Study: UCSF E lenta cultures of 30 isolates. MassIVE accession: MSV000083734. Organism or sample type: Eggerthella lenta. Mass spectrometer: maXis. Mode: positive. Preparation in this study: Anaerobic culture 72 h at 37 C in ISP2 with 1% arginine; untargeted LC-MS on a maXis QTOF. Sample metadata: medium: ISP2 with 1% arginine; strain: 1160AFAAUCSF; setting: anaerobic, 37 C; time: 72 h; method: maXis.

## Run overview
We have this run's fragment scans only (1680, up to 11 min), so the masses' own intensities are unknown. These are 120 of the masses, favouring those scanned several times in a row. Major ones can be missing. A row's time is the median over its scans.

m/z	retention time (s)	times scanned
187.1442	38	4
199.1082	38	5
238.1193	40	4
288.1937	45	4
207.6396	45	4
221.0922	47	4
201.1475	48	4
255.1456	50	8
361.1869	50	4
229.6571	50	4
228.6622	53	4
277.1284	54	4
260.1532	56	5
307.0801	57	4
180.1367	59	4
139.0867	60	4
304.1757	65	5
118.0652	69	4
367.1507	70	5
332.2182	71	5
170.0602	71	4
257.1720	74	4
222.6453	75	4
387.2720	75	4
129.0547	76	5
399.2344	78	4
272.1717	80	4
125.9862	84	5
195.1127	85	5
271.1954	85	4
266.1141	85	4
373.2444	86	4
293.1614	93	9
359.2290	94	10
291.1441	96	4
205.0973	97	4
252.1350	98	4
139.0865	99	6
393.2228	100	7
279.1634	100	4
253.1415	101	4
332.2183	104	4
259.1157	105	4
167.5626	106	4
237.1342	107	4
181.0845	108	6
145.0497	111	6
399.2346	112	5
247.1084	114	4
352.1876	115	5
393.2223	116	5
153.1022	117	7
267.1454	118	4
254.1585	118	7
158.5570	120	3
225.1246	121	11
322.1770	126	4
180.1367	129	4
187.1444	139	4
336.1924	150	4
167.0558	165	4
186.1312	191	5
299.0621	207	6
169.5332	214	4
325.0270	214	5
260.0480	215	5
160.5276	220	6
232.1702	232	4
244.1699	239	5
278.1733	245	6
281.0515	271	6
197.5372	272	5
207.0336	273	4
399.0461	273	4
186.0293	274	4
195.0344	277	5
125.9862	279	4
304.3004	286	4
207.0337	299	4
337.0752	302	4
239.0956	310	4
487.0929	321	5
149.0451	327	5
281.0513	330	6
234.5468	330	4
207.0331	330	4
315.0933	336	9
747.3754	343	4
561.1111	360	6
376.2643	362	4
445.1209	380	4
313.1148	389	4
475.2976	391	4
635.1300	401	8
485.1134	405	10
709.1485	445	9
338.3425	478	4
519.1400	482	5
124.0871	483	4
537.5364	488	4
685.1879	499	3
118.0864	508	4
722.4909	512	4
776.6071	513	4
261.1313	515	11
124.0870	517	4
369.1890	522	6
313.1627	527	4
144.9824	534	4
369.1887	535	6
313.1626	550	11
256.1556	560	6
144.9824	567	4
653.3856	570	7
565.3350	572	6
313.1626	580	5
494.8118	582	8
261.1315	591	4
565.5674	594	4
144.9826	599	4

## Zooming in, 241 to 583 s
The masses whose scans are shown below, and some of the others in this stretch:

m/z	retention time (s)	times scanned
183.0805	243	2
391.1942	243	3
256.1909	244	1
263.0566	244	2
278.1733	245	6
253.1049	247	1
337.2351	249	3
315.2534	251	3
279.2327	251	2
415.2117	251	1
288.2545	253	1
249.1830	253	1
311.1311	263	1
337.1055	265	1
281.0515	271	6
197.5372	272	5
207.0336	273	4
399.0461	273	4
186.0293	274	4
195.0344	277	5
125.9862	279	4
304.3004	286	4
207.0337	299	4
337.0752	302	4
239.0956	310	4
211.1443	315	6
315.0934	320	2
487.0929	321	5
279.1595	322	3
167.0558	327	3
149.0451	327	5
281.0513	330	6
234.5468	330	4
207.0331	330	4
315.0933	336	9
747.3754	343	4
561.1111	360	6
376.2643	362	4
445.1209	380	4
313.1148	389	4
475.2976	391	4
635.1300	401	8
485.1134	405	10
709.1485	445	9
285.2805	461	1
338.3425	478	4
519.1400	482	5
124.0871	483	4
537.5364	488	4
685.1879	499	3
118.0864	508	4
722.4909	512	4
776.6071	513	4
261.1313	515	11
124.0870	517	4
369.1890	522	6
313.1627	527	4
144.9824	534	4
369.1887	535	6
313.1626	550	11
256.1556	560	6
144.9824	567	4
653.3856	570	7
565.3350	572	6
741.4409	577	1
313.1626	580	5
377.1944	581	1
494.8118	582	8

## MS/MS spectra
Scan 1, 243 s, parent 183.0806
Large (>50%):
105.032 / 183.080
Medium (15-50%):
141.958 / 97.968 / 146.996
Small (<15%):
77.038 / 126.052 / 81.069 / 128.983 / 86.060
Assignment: Ion formula probably C13H11O+.

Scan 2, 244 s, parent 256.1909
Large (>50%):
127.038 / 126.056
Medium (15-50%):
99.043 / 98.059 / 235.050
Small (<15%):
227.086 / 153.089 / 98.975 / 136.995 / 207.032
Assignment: Ion formula probably C14H26NO3+.

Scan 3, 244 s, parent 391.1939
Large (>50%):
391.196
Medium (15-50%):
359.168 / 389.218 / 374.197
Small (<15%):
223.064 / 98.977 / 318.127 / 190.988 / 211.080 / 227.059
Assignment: Neutral losses: CH4O to 359.168. Formula: undetermined. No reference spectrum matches.

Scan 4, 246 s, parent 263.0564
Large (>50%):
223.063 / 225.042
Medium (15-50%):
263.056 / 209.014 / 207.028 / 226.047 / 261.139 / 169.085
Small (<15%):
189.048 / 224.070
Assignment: Reads as siloxane background ion. This scan alone may not settle the call. Confidence 0.93.

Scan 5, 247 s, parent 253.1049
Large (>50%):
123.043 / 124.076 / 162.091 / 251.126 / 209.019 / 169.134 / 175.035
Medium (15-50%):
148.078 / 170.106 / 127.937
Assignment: Low-mass fragments fit 124.076 C7H10NO+. Formula: undetermined. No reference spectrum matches.

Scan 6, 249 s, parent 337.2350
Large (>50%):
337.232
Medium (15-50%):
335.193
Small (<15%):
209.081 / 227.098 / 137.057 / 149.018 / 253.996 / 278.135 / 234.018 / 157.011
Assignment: Formula: undetermined. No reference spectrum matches.

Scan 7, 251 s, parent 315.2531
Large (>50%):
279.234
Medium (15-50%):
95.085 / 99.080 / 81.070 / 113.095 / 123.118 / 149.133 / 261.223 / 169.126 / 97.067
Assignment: C18H35O4+; most likely C18H34O4 as [M+H]+. No structure assigned.

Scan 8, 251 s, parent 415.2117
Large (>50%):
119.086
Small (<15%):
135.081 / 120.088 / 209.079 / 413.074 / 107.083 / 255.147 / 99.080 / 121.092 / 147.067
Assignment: C24H31O6+; most likely C24H30O6 as [M+H]+. No structure assigned. Confidence 0.83.
Peak assignments: 99.080 C6H11O+ | 119.086 C9H11+ | 135.081 C9H11O+

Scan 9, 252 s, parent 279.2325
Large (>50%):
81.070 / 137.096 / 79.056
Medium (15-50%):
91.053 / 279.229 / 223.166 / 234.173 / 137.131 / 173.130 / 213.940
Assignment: Neutral losses: C2H7N to 234.173. Low-mass fragments fit 81.070 C6H9+. Formula: undetermined. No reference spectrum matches.

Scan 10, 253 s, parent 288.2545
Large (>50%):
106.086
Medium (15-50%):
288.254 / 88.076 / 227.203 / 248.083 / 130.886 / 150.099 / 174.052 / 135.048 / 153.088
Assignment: [M+H]+ of C16H33NO3; a weak lead is Lauryl diethanolamide, CCCCCCCCCCCC(=O)N(CCO)CCO or something close to it. Some main peaks are unassigned, so the spectrum may be mixed.

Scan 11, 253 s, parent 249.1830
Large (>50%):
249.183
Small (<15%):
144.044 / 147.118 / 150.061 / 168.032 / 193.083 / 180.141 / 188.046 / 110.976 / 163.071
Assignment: Formula: undetermined. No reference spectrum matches.

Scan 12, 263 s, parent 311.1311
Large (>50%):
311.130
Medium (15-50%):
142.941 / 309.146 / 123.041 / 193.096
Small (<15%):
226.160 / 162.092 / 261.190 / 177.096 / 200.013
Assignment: Formula: undetermined. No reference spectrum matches.

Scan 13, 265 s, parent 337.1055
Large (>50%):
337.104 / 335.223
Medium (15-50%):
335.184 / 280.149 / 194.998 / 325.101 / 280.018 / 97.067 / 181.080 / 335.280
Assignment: Formula: undetermined. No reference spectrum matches.

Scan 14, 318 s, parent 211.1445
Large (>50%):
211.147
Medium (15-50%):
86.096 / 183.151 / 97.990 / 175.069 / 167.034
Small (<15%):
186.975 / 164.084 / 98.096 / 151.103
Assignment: Neutral losses: CO to 183.151. Low-mass fragments fit 98.096 C6H12N+. Formula: undetermined. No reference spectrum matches.

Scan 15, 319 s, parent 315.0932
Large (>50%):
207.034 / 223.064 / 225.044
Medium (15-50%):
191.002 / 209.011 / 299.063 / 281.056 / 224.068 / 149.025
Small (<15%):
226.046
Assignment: Reads as siloxane background ion. Confidence 0.95.

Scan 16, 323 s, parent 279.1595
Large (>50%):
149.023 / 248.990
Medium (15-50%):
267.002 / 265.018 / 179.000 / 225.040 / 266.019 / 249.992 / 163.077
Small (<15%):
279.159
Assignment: Ion formula probably C16H23O4+. Some main peaks are unassigned, so the spectrum may be mixed.

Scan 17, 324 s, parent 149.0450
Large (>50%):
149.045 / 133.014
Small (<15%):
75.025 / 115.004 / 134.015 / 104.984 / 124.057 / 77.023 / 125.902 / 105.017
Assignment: The ion is C5H9O5+. This scan alone may not settle the call. Confidence 0.93.
Peak assignments: 133.014 C4H5O5+ (loss of CH4) | 149.045 C5H9O5+ precursor

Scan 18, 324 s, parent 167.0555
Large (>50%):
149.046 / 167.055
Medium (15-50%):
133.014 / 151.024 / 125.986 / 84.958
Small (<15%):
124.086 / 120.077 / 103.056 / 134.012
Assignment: Ion formula probably C6H15OS2+. Another ion of the same compound would help confirm this. Confidence 0.76.
Peak assignments: 133.014 C5H9S2+ | 149.046 C6H13S2+ (loss of H2O) | 151.024 C5H11OS2+ (loss of CH4) | 167.055 C6H15OS2+ precursor

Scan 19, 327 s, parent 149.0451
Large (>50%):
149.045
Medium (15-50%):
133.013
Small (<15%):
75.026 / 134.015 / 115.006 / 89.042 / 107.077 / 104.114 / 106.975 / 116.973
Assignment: The ion is C5H9O5+. This scan alone may not settle the call. Confidence 0.94.
Peak assignments: 133.013 C4H5O5+ (loss of CH4) | 149.045 C5H9O5+ precursor

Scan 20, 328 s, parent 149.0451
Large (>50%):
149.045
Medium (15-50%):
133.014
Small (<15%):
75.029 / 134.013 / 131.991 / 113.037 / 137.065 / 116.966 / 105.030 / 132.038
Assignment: The ion is C5H9O5+. This scan alone may not settle the call. Confidence 0.94.
Peak assignments: 133.014 C4H5O5+ (loss of CH4) | 149.045 C5H9O5+ precursor

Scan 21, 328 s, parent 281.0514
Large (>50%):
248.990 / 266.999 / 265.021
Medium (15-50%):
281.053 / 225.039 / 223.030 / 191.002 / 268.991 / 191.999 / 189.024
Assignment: Formula: undetermined. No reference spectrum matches.

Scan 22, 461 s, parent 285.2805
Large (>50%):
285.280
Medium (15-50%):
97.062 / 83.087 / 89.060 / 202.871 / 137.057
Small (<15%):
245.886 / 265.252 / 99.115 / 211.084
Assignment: Ion formula probably C18H37O2+. This scan alone may not settle the call. Some main peaks are unassigned, so the spectrum may be mixed.

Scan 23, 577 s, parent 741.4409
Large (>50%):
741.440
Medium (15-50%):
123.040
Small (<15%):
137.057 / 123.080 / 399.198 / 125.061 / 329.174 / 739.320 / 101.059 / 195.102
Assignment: Formula: undetermined. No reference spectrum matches.

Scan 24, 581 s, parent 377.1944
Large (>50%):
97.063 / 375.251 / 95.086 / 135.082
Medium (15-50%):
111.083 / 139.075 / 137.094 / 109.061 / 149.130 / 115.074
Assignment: Ion formula probably C19H30NaO6+.

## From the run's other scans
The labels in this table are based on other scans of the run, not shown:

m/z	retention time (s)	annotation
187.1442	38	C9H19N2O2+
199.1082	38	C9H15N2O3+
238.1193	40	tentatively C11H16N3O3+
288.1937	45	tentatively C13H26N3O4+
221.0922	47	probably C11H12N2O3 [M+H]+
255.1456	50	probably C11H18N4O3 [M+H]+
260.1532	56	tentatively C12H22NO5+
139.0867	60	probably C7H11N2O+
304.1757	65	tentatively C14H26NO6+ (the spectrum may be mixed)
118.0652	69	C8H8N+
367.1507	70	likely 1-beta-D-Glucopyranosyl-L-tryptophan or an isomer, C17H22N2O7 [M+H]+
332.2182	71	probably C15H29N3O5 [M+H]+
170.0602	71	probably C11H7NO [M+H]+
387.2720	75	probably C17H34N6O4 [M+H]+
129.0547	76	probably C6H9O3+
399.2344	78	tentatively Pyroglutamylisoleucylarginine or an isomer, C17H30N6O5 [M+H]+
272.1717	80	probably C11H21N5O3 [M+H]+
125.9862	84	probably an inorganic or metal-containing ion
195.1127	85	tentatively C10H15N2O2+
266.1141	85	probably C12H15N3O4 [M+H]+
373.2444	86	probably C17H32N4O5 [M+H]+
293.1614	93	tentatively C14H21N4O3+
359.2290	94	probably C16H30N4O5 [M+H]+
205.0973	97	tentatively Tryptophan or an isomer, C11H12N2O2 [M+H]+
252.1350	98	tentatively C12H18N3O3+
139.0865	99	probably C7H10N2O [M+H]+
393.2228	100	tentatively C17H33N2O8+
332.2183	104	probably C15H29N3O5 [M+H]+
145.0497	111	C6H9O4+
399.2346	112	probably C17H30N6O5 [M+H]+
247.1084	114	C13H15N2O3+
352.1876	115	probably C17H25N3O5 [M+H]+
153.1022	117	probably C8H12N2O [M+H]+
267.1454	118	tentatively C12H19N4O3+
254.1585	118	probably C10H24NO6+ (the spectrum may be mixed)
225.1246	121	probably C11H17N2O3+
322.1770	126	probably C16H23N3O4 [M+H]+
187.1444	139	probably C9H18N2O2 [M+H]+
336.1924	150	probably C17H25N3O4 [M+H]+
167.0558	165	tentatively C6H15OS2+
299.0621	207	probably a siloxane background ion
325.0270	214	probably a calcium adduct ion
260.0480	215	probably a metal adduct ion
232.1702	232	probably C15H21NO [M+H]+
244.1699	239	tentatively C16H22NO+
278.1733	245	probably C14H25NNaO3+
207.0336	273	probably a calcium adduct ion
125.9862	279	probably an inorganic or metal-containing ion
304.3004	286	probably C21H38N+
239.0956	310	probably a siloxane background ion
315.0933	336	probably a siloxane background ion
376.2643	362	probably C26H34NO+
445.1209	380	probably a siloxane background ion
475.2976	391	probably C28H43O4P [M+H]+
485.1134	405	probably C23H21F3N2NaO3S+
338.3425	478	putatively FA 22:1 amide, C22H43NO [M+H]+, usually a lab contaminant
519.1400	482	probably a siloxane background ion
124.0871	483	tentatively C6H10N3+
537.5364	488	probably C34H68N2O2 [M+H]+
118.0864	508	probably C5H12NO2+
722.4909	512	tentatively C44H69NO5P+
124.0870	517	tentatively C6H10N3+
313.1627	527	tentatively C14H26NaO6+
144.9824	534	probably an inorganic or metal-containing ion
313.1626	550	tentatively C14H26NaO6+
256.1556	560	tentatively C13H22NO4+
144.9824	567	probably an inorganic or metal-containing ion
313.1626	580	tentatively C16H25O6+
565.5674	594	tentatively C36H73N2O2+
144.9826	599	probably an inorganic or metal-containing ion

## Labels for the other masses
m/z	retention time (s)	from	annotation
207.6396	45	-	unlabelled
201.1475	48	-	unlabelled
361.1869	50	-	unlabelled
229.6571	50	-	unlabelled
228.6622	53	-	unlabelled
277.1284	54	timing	probably [M+Na]+ of the molecule that gives 255.1456 (C11H18N4O3)
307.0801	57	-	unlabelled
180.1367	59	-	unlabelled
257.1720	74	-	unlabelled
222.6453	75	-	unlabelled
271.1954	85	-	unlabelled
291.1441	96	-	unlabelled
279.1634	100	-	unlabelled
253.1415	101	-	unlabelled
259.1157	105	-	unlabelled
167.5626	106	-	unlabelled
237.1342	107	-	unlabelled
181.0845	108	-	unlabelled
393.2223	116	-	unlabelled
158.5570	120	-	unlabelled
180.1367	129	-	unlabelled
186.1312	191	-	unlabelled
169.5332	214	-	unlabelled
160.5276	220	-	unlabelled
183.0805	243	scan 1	tentatively C13H11O+
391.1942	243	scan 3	unlabelled
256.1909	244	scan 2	tentatively C14H26NO3+
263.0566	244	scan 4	probably a siloxane background ion
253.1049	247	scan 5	unlabelled
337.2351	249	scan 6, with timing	probably [M+Na]+ of the molecule that gives 315.2534 (C18H34O4)
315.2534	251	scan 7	probably C18H34O4 [M+H]+
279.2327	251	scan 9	unlabelled
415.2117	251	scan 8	probably C24H30O6 [M+H]+
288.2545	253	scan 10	tentatively Lauryl diethanolamide or an isomer, C16H33NO3 [M+H]+ (the spectrum may be mixed), usually a lab contaminant
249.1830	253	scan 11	unlabelled
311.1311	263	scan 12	unlabelled
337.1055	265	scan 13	unlabelled
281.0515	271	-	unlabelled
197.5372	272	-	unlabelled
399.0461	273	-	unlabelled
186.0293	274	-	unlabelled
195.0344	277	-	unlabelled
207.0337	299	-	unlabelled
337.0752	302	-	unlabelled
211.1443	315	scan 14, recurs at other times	unlabelled (perhaps background, or a peak's tail)
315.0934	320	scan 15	probably a siloxane background ion
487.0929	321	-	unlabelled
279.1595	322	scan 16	tentatively C16H23O4+ (the spectrum may be mixed)
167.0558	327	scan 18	tentatively C6H15OS2+
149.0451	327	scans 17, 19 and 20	probably C5H9O5+
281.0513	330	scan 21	unlabelled
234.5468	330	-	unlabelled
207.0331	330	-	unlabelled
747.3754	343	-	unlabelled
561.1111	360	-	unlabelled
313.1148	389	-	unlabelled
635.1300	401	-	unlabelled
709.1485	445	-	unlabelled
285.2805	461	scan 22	tentatively C18H37O2+ (the spectrum may be mixed)
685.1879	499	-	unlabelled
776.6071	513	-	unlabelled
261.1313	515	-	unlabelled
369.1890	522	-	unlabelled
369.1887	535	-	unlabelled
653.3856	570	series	probably an ethoxylated polymer, in a series with steps of C2H4O
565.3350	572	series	probably an ethoxylated polymer, in a series with steps of C2H4O
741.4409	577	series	probably an ethoxylated polymer, in a series with steps of C2H4O
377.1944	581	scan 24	tentatively C19H30NaO6+
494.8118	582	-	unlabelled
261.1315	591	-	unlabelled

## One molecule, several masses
- At 50 s, 2 masses probably come from one molecule, C11H18N4O3: 255.1456 [M+H]+ and 277.1284 [M+Na]+.
- At 251 s, 2 masses probably come from one molecule, C18H34O4: 315.2534 [M+H]+ and 337.2351 [M+Na]+.